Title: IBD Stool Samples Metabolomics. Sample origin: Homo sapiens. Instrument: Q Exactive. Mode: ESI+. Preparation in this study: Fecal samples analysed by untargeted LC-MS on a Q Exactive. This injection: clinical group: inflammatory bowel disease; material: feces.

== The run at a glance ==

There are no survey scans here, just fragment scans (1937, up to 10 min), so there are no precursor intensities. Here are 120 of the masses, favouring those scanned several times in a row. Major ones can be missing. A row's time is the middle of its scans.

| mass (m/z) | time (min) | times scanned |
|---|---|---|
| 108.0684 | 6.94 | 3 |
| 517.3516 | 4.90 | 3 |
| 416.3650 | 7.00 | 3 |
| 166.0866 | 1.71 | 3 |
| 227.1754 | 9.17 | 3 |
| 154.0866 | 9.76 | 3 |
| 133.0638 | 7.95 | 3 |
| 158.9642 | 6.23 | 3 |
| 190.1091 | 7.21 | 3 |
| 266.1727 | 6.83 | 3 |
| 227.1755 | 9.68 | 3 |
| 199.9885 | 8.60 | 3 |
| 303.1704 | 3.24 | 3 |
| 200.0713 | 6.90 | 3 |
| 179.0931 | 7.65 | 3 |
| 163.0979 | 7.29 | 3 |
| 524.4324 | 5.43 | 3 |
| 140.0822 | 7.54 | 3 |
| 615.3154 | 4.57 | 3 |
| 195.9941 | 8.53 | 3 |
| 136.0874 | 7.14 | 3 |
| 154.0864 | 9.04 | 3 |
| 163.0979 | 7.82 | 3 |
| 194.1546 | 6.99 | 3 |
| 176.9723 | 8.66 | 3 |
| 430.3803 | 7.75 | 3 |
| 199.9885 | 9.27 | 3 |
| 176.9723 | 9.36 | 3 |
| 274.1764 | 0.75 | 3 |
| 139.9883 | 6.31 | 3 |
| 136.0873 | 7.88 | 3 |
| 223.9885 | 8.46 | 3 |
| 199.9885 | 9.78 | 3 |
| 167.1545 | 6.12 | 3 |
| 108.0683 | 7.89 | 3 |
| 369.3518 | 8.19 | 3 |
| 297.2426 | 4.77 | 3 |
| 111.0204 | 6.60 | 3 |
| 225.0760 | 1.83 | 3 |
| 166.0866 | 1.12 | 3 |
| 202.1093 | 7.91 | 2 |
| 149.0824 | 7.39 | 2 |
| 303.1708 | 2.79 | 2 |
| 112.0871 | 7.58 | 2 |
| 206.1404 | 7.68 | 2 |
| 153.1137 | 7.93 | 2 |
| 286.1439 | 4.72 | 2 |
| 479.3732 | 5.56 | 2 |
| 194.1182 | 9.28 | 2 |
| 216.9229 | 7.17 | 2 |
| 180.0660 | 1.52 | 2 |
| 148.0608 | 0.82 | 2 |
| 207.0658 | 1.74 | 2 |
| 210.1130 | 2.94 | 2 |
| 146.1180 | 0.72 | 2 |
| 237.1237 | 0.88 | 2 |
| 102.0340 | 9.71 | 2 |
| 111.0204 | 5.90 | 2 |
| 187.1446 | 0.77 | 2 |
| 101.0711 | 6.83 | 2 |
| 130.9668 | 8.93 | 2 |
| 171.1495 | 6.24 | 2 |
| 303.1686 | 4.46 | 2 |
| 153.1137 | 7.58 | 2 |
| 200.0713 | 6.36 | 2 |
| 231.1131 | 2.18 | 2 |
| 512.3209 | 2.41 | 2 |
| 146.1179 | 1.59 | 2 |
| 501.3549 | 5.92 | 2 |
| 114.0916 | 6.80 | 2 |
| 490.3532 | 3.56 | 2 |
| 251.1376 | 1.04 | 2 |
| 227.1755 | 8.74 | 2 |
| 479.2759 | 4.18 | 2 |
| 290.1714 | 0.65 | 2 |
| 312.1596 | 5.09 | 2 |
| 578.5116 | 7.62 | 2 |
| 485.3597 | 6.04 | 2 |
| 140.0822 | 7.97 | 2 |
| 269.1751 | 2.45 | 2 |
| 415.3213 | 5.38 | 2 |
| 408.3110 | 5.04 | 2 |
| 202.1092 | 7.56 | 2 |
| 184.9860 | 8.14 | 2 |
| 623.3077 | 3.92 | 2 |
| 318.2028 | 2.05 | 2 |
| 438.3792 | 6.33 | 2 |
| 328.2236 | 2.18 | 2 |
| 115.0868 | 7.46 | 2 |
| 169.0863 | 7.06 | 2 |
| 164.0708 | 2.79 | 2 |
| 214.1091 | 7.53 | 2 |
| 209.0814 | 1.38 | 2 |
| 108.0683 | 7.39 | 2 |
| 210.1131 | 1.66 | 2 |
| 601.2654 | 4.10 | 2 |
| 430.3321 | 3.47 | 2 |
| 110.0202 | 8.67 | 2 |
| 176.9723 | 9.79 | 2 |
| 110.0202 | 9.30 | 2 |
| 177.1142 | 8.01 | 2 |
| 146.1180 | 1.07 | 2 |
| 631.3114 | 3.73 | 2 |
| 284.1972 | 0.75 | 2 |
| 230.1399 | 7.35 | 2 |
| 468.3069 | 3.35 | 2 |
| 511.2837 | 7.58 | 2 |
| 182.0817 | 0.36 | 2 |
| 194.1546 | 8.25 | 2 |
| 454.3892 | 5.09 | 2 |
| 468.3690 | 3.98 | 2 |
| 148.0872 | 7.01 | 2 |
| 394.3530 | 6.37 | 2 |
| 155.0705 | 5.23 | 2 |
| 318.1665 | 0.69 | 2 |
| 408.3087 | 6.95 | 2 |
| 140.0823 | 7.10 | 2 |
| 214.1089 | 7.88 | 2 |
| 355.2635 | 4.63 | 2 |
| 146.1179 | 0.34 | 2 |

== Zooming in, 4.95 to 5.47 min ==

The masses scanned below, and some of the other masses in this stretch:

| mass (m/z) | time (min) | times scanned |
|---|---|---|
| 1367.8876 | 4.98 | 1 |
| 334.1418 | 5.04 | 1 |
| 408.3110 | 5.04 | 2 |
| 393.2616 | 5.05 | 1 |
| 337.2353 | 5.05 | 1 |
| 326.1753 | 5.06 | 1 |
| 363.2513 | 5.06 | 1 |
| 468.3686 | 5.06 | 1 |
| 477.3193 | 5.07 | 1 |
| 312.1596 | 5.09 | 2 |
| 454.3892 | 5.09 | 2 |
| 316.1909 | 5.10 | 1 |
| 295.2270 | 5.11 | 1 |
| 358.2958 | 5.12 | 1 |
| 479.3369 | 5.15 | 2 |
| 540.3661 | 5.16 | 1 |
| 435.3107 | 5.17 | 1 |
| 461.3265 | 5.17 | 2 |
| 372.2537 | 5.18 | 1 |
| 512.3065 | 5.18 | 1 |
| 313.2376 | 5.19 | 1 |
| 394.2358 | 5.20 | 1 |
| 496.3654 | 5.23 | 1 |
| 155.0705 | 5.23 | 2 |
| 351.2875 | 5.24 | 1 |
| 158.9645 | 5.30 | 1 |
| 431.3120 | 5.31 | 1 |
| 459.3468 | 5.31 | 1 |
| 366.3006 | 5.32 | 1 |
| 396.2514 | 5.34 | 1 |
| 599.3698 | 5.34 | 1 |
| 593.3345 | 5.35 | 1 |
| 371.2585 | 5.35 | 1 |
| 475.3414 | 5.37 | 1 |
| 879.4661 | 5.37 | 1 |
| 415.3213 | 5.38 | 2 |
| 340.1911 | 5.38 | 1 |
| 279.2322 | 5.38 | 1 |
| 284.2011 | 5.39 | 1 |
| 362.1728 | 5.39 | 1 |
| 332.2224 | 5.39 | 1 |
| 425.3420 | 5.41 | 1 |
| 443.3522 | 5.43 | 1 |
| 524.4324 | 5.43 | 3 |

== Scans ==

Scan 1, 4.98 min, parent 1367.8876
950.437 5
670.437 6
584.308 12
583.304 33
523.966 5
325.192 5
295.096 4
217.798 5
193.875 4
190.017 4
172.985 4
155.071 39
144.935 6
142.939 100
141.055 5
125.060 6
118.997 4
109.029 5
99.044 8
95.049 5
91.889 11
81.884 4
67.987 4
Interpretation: Low-mass fragments fit 155.071 C8H11O3+, 141.055 C7H9O3+, 125.060 C7H9O2+, 99.044 C5H7O2+.

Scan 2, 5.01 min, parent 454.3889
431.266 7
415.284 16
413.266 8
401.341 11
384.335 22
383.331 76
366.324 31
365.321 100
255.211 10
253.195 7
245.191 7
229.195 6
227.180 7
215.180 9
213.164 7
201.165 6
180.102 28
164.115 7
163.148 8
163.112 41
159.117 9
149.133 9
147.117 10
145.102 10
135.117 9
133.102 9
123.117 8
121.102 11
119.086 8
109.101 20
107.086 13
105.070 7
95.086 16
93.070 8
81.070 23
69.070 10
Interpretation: Ion formula C27H52NO4+; adduct and structure open. Confidence 0.99. Class: Steroids and steroid derivatives.
Peak formulas, by exact mass: 69.070 = C5H9+ | 81.070 = C6H9+ | 93.070 = C7H9+ | 95.086 = C7H11+ | 105.070 = C8H9+ | 107.086 = C8H11+ | 109.101 = C8H13+ | 119.086 = C9H11+ | 121.102 = C9H13+ | 123.117 = C9H15+ | 133.102 = C10H13+ | 135.117 = C10H15+ | 145.102 = C11H13+ | 147.117 = C11H15+ | 149.133 = C11H17+ | 159.117 = C12H15+ | 163.112 = C11H15O+ | 163.148 = C12H19+ | 180.102 = C10H14NO2+ | 201.165 = C15H21+ | 213.164 = C16H21+ | 215.180 = C16H23+ | 227.180 = C17H23+ | 229.195 = C17H25+ | 245.191 = C17H25O+ | 365.321 = C27H41+ | 383.331 = C27H43O+ | 401.341 = C27H45O2+

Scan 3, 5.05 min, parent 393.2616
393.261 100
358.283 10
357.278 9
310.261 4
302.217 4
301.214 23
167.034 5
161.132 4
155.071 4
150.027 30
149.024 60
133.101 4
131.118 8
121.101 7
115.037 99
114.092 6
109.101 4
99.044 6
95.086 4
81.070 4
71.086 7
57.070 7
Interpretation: Ion C21H38NaO5+, likely [M+Na]+ of C21H38O5; structure open. Confidence 0.92.
Chance of each structure for C21H38O5 [M+Na]+: 7% 2-(2,3-dihydroxypropoxy)octadeca-9,12-dienoic acid, CCCCCC=CCC=CCCCCCCC(OCC(O)CO)C(=O)O | 4% 3-(2,3-dihydroxypropoxy)octadeca-9,12-dienoic acid, CCCCCC=CCC=CCCCCCC(CC(=O)O)OCC(O)CO | 89% none of these
Peak formulas, by exact mass: 57.070 = C4H9+ | 71.086 = C5H11+ | 81.070 = C6H9+ | 95.086 = C7H11+ | 99.044 = C5H7O2+ | 109.101 = C8H13+ | 115.037 = C3H8NaO3+ | 121.101 = C9H13+ | 133.101 = C10H13+ | 155.071 = C8H11O3+ | 161.132 = C12H17+ | 301.214 = C18H30NaO2+ | 393.261 = precursor

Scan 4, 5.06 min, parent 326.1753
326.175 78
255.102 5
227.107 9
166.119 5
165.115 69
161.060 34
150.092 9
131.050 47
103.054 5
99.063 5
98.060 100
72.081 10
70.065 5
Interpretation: Ion formula C20H24NO3+; adduct and structure open. Confidence 1.00. Class: Benzodioxoles.
Peak formulas, by exact mass: 70.065 = C4H8N+ | 72.081 = C4H10N+ | 98.060 = C5H8NO+ | 103.054 = C8H7+ | 131.050 = C9H7O+ | 150.092 = C9H12NO+ | 161.060 = C10H9O2+ | 165.115 = C10H15NO+• | 227.107 = C15H15O2+ | 255.102 = C16H15O3+ | 326.175 = precursor

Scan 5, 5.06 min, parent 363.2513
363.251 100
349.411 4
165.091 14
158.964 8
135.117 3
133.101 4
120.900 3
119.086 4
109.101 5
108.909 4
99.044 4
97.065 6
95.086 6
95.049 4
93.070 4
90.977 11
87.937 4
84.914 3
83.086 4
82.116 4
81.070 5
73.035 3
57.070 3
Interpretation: Low-mass fragments fit 135.117 C10H15+, 133.101 C10H13+, 119.086 C9H11+, 109.101 C8H13+, 99.044 C5H7O2+, 97.065 C6H9O+, 95.086 C7H11+, 95.049 C6H7O+, 93.070 C7H9+, 83.086 C6H11+, 81.070 C6H9+, 57.070 C4H9+.

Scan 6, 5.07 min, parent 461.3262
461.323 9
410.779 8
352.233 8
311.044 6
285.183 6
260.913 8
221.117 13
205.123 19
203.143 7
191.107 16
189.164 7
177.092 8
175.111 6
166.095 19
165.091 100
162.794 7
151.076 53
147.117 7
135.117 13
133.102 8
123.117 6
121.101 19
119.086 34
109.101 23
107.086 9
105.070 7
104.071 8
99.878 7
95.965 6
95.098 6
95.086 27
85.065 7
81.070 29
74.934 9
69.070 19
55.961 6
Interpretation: Ion formula C28H45O5+; adduct and structure open. Confidence 0.98. Class: Prenol lipids.
Peak formulas, by exact mass: 69.070 = C5H9+ | 81.070 = C6H9+ | 85.065 = C5H9O+ | 95.086 = C7H11+ | 105.070 = C8H9+ | 107.086 = C8H11+ | 109.101 = C8H13+ | 119.086 = C9H11+ | 121.101 = C9H13+ | 123.117 = C9H15+ | 133.102 = C10H13+ | 135.117 = C10H15+ | 147.117 = C11H15+ | 151.076 = C9H11O2+ | 165.091 = C10H13O2+ | 175.111 = C12H15O+ | 177.092 = C11H13O2+ | 189.164 = C14H21+ | 191.107 = C12H15O2+ | 203.143 = C14H19O+ | 205.123 = C13H17O2+ | 221.117 = C13H17O3+ | 461.323 = precursor

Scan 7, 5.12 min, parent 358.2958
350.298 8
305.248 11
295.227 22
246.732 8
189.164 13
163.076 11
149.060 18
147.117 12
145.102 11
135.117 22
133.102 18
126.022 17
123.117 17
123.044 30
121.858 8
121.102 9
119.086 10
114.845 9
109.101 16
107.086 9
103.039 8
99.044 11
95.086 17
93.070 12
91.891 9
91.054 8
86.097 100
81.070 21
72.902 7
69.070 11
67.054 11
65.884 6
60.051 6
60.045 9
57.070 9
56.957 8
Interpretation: Ion formula C20H40NO4+; adduct and structure open. Confidence 0.96. Class: Carboxylic acids and derivatives. A better scan would help confirm this.
Peak formulas, by exact mass: 57.070 = C4H9+ | 60.045 = C2H6NO+ | 67.054 = C5H7+ | 69.070 = C5H9+ | 81.070 = C6H9+ | 86.097 = C5H12N+ | 91.054 = C7H7+ | 93.070 = C7H9+ | 95.086 = C7H11+ | 99.044 = C5H7O2+ | 103.039 = C4H7O3+ | 107.086 = C8H11+ | 109.101 = C8H13+ | 119.086 = C9H11+ | 121.102 = C9H13+ | 123.044 = C7H7O2+ | 123.117 = C9H15+ | 133.102 = C10H13+ | 135.117 = C10H15+ | 145.102 = C11H13+ | 147.117 = C11H15+ | 149.060 = C9H9O2+ | 163.076 = C10H11O2+ | 189.164 = C14H21+ | 295.227 = C18H31O3+ | 305.248 = C20H33O2+

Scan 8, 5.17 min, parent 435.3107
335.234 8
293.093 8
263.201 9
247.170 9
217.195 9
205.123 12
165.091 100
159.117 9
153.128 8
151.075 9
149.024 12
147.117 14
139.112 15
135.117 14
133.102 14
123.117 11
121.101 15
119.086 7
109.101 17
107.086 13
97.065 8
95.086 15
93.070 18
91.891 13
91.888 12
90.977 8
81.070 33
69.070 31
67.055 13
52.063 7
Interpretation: Ion formula C26H43O5+; adduct and structure open. Confidence 0.92.
Peak formulas, by exact mass: 67.055 = C5H7+ | 69.070 = C5H9+ | 81.070 = C6H9+ | 93.070 = C7H9+ | 95.086 = C7H11+ | 97.065 = C6H9O+ | 107.086 = C8H11+ | 109.101 = C8H13+ | 119.086 = C9H11+ | 121.101 = C9H13+ | 123.117 = C9H15+ | 133.102 = C10H13+ | 135.117 = C10H15+ | 139.112 = C9H15O+ | 147.117 = C11H15+ | 149.024 = C8H5O3+ | 151.075 = C9H11O2+ | 153.128 = C10H17O+ | 159.117 = C12H15+ | 165.091 = C10H13O2+ | 205.123 = C13H17O2+ | 217.195 = C16H25+ | 247.170 = C16H23O2+ | 263.201 = C17H27O2+

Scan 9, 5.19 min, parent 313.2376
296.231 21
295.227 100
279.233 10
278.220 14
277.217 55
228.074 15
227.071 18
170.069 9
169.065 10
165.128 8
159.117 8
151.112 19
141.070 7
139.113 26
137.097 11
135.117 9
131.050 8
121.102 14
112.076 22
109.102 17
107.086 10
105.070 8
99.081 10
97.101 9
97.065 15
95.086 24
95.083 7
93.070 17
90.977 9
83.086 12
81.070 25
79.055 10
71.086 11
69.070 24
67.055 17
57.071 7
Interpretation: Ion formula C18H33O4+; adduct and structure open. Confidence 1.00.
Peak formulas, by exact mass: 57.071 = C4H9+ | 67.055 = C5H7+ | 69.070 = C5H9+ | 71.086 = C5H11+ | 79.055 = C6H7+ | 81.070 = C6H9+ | 83.086 = C6H11+ | 93.070 = C7H9+ | 95.086 = C7H11+ | 97.065 = C6H9O+ | 97.101 = C7H13+ | 99.081 = C6H11O+ | 105.070 = C8H9+ | 107.086 = C8H11+ | 109.102 = C8H13+ | 121.102 = C9H13+ | 131.050 = C9H7O+ | 135.117 = C10H15+ | 137.097 = C9H13O+ | 139.113 = C9H15O+ | 141.070 = C11H9+ | 151.112 = C10H15O+ | 159.117 = C12H15+ | 165.128 = C11H17O+ | 277.217 = C18H29O2+ | 295.227 = C18H31O3+

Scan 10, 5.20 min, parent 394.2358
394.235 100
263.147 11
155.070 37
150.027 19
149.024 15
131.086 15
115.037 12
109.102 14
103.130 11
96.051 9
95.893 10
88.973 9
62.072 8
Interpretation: Ion C23H33NNaO3+, likely [M+Na]+ of C23H33NO3; structure open. This ion alone may not settle the call. Confidence 0.91.
Peak formulas, by exact mass: 109.102 = C8H13+ | 115.037 = C3H8NaO3+ | 131.086 = C10H11+ | 149.024 = C8H5O3+ | 155.070 = C8H11O3+ | 394.235 = precursor

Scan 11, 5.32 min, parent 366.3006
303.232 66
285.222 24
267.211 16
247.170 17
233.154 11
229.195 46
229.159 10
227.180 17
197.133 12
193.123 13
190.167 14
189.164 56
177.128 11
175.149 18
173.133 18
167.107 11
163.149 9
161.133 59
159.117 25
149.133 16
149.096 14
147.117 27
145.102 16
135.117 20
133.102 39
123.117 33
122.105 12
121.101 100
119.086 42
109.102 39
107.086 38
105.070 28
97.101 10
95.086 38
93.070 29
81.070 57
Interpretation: Ion C22H40NO3+, likely [M+NH4]+ of C22H36O3; structure open. Confidence 0.75.
Peak formulas, by exact mass: 81.070 = C6H9+ | 93.070 = C7H9+ | 95.086 = C7H11+ | 97.101 = C7H13+ | 105.070 = C8H9+ | 107.086 = C8H11+ | 109.102 = C8H13+ | 119.086 = C9H11+ | 121.101 = C9H13+ | 123.117 = C9H15+ | 133.102 = C10H13+ | 135.117 = C10H15+ | 145.102 = C11H13+ | 147.117 = C11H15+ | 149.096 = C10H13O+ | 149.133 = C11H17+ | 159.117 = C12H15+ | 161.133 = C12H17+ | 163.149 = C12H19+ | 167.107 = C10H15O2+ | 173.133 = C13H17+ | 175.149 = C13H19+ | 177.128 = C12H17O+ | 189.164 = C14H21+ | 193.123 = C12H17O2+ | 197.133 = C15H17+ | 267.211 = C20H27+ | 285.222 = C20H29O+ | 303.232 = C20H31O2+

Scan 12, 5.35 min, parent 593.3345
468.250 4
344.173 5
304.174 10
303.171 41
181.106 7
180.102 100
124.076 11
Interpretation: [M+H]+ of C33H44N4O6; best candidate, uncertain: Urobilinogen, CCC1=C(C)C(Cc2[nH]c(Cc3[nH]c(CC4NC(=O)C(C)=C4CC)c(C)c3CCC(=O)O)c(CCC(=O)O)c2C)NC1=O. Confidence 0.63.
Chance of each structure for C33H44N4O6 [M+H]+: 63% Urobilinogen, CCC1=C(C)C(Cc2[nH]c(Cc3[nH]c(CC4NC(=O)C(C)=C4CC)c(C)c3CCC(=O)O)c(CCC(=O)O)c2C)NC1=O | 6% CCC1=C(C)C(Cc2[nH]c(Cc3[nH]c(CC4NC(=O)C(CC)=C4C)c(C)c3CCC(=O)O)c(CCC(=O)O)c2C)NC1=O | 31% none of these
Peak formulas, by exact mass: 124.076 = C7H10NO+ | 180.102 = C10H14NO2+ | 303.171 = C17H23N2O3+ | 468.250 = C26H34N3O5+

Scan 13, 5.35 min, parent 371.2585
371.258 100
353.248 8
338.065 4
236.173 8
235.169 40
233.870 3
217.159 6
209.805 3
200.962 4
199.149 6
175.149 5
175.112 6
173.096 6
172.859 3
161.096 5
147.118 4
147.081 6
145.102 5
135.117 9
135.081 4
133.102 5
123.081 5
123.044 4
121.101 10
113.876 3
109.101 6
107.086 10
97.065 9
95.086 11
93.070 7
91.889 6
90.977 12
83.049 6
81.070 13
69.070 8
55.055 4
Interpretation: [M+H]+ of C24H34O3; best candidate, uncertain: 3-oxochola-4,6-dien-24-oate, CC(CCC(=O)O)C1CCC2C3C=CC4=CC(=O)CCC4(C)C3CCC12C. Confidence 0.56.
Chance of each structure for C24H34O3 [M+H]+: 56% 3-oxochola-4,6-dien-24-oate, CC(CCC(=O)O)C1CCC2C3C=CC4=CC(=O)CCC4(C)C3CCC12C | 9% CC(CC(=O)O)C1CCC2C3C=CC4=CC(=O)CC(C)C4(C)C3CCC12C | 7% CC(CCC(=O)O)C1CCC2C3C=CC4=CCCC(=O)C4(C)C3CCC12C | 5% CC(=O)OCC(C)C1CCC2C3C=CC4=CC(=O)CCC4(C)C3CCC12C | 23% none of these
Peak formulas, by exact mass: 55.055 = C4H7+ | 69.070 = C5H9+ | 81.070 = C6H9+ | 83.049 = C5H7O+ | 93.070 = C7H9+ | 95.086 = C7H11+ | 97.065 = C6H9O+ | 107.086 = C8H11+ | 109.101 = C8H13+ | 121.101 = C9H13+ | 123.044 = C7H7O2+ | 123.081 = C8H11O+ | 133.102 = C10H13+ | 135.081 = C9H11O+ | 135.117 = C10H15+ | 145.102 = C11H13+ | 147.081 = C10H11O+ | 147.118 = C11H15+ | 161.096 = C11H13O+ | 173.096 = C12H13O+ | 175.112 = C12H15O+ | 175.149 = C13H19+ | 199.149 = C15H19+ | 217.159 = C15H21O+ | 235.169 = C15H23O2+ | 353.248 = C24H33O2+ | 371.258 = precursor

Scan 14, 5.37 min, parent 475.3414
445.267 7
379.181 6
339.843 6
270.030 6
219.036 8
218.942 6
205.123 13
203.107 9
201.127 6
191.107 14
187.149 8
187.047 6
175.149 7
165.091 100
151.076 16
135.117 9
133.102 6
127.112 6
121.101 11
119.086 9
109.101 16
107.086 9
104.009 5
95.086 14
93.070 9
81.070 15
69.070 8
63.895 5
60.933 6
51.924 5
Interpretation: Ion formula C29H47O5+; adduct and structure open. Confidence 0.96. Class: Prenol lipids.
Peak formulas, by exact mass: 69.070 = C5H9+ | 81.070 = C6H9+ | 93.070 = C7H9+ | 95.086 = C7H11+ | 107.086 = C8H11+ | 109.101 = C8H13+ | 119.086 = C9H11+ | 121.101 = C9H13+ | 127.112 = C8H15O+ | 133.102 = C10H13+ | 135.117 = C10H15+ | 151.076 = C9H11O2+ | 165.091 = C10H13O2+ | 175.149 = C13H19+ | 187.149 = C14H19+ | 191.107 = C12H15O2+ | 201.127 = C14H17O+ | 203.107 = C13H15O2+ | 205.123 = C13H17O2+

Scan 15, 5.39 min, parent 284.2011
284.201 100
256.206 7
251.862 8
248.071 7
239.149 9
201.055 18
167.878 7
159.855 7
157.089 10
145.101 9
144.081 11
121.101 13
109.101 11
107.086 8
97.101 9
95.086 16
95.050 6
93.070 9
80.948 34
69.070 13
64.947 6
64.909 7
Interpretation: Tentative composition C19H26NO+. Confidence 0.75.
Peak formulas, by exact mass: 69.070 = C5H9+ | 93.070 = C7H9+ | 95.050 = C6H7O+ | 95.086 = C7H11+ | 97.101 = C7H13+ | 107.086 = C8H11+ | 109.101 = C8H13+ | 121.101 = C9H13+ | 144.081 = C10H10N+ | 145.101 = C11H13+ | 157.089 = C11H11N+• | 256.206 = C18H26N+ | 284.201 = precursor

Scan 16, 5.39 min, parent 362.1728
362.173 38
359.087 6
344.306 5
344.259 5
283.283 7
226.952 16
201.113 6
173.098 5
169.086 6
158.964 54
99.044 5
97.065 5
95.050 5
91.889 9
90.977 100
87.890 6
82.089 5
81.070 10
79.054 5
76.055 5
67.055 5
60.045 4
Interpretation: Ion formula C21H25NNaO3+; adduct and structure open. This ion alone may not settle the call. Much of the strong signal is not assigned to this ion.

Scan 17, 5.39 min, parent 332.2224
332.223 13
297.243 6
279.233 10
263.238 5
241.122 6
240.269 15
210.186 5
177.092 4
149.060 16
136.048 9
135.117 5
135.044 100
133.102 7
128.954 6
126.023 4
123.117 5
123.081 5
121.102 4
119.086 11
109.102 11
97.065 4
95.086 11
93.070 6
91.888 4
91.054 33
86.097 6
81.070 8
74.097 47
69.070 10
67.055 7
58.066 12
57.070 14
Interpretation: Ion formula C20H30NO3+; adduct and structure open. Confidence 1.00. Class: Benzodioxoles.
Peak formulas, by exact mass: 57.070 = C4H9+ | 58.066 = C3H8N+ | 67.055 = C5H7+ | 69.070 = C5H9+ | 74.097 = C4H12N+ | 81.070 = C6H9+ | 86.097 = C5H12N+ | 91.054 = C7H7+ | 93.070 = C7H9+ | 95.086 = C7H11+ | 97.065 = C6H9O+ | 109.102 = C8H13+ | 119.086 = C9H11+ | 121.102 = C9H13+ | 123.081 = C8H11O+ | 123.117 = C9H15+ | 133.102 = C10H13+ | 135.044 = C8H7O2+ | 135.117 = C10H15+ | 149.060 = C9H9O2+ | 177.092 = C11H13O2+ | 210.186 = C13H24NO+ | 332.223 = precursor

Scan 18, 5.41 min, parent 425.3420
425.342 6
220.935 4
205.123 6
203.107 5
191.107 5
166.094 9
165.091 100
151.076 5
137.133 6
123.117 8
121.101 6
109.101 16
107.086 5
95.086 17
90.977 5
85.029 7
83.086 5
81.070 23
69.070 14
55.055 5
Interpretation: Ion formula C29H45O2+; adduct and structure open. Confidence 1.00. Class: Prenol lipids.
Peak formulas, by exact mass: 55.055 = C4H7+ | 69.070 = C5H9+ | 81.070 = C6H9+ | 83.086 = C6H11+ | 85.029 = C4H5O2+ | 95.086 = C7H11+ | 107.086 = C8H11+ | 109.101 = C8H13+ | 121.101 = C9H13+ | 123.117 = C9H15+ | 137.133 = C10H17+ | 151.076 = C9H11O2+ | 165.091 = C10H13O2+ | 191.107 = C12H15O2+ | 203.107 = C13H15O2+ | 205.123 = C13H17O2+ | 425.342 = precursor

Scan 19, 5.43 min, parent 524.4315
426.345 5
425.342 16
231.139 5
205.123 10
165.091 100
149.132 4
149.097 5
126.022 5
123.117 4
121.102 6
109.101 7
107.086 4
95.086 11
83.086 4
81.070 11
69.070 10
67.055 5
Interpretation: Ion C31H58NO5+, likely [M+NH4]+ of C31H54O5; structure open. Confidence 0.77.
Peak formulas, by exact mass: 67.055 = C5H7+ | 69.070 = C5H9+ | 81.070 = C6H9+ | 83.086 = C6H11+ | 95.086 = C7H11+ | 107.086 = C8H11+ | 109.101 = C8H13+ | 121.102 = C9H13+ | 123.117 = C9H15+ | 149.097 = C10H13O+ | 149.132 = C11H17+ | 165.091 = C10H13O2+ | 205.123 = C13H17O2+ | 231.139 = C15H19O2+ | 425.342 = C29H45O2+

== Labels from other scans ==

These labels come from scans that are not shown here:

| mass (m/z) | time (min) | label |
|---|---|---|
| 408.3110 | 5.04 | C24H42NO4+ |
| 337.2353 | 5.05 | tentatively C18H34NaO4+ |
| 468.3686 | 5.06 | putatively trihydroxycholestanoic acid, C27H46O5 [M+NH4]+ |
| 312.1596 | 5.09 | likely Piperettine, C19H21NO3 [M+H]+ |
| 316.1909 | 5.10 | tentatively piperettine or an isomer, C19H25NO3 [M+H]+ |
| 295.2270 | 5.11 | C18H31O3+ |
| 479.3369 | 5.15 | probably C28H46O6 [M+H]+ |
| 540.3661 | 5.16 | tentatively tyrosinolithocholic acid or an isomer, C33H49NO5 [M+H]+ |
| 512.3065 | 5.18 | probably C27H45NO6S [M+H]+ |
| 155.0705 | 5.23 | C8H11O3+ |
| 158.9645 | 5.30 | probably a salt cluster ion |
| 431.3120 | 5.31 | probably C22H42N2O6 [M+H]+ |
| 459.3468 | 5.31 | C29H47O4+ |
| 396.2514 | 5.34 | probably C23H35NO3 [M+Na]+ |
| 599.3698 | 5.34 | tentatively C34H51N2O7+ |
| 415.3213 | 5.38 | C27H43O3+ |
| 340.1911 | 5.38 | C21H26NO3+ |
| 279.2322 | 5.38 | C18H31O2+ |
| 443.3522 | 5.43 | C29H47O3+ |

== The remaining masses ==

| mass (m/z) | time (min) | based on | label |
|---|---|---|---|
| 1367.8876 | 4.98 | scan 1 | unlabelled |
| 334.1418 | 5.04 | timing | probably [M+Na]+ of the molecule that gives 312.1596 (likely Piperettine) |
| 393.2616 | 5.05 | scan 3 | probably C21H38O5 [M+Na]+ |
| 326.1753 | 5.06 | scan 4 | C20H24NO3+ |
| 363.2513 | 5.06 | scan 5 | unlabelled |
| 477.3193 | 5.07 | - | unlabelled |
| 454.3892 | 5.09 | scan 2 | C27H52NO4+ |
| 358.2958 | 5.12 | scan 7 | probably C20H40NO4+ |
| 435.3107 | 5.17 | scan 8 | C26H43O5+ |
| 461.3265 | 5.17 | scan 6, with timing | probably [M+H-H2O]+ of the molecule that gives 479.3369 (C28H46O6) |
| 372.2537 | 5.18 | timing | probably [M+H]+ of the molecule that gives 394.2358 (C23H33NO3) |
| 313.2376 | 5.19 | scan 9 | C18H33O4+ |
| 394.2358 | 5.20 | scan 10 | probably C23H33NO3 [M+Na]+ |
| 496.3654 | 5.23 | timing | probably [M+NH4]+ of the molecule that gives 479.3369 (C28H46O6) |
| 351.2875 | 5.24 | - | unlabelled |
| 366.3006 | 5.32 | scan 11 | probably C22H36O3 [M+NH4]+ |
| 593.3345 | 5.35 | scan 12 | tentatively Urobilinogen, C33H44N4O6 [M+H]+ |
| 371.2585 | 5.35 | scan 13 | tentatively 3-oxochola-4,6-dien-24-oate, C24H34O3 [M+H]+ |
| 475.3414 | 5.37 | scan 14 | C29H47O5+ |
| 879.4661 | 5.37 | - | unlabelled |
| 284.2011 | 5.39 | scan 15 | tentatively C19H26NO+ |
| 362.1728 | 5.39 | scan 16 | probably C21H25NNaO3+ (the spectrum may be mixed) |
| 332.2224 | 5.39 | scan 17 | C20H30NO3+ |
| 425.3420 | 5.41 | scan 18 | C29H45O2+ |
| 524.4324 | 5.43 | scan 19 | probably C31H54O5 [M+NH4]+ |

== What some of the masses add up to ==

- At 5.09 min, 2 masses probably come from one molecule, likely Piperettine (C19H21NO3): 312.1596 [M+H]+ and 334.1418 [M+Na]+.
- At 5.15 min, 3 masses probably come from one molecule, C28H46O6: 479.3369 [M+H]+, 496.3654 [M+NH4]+ and 461.3265 [M+H-H2O]+.
- At 5.20 min, 2 masses probably come from one molecule, C23H33NO3: 394.2358 [M+Na]+ and 372.2537 [M+H]+.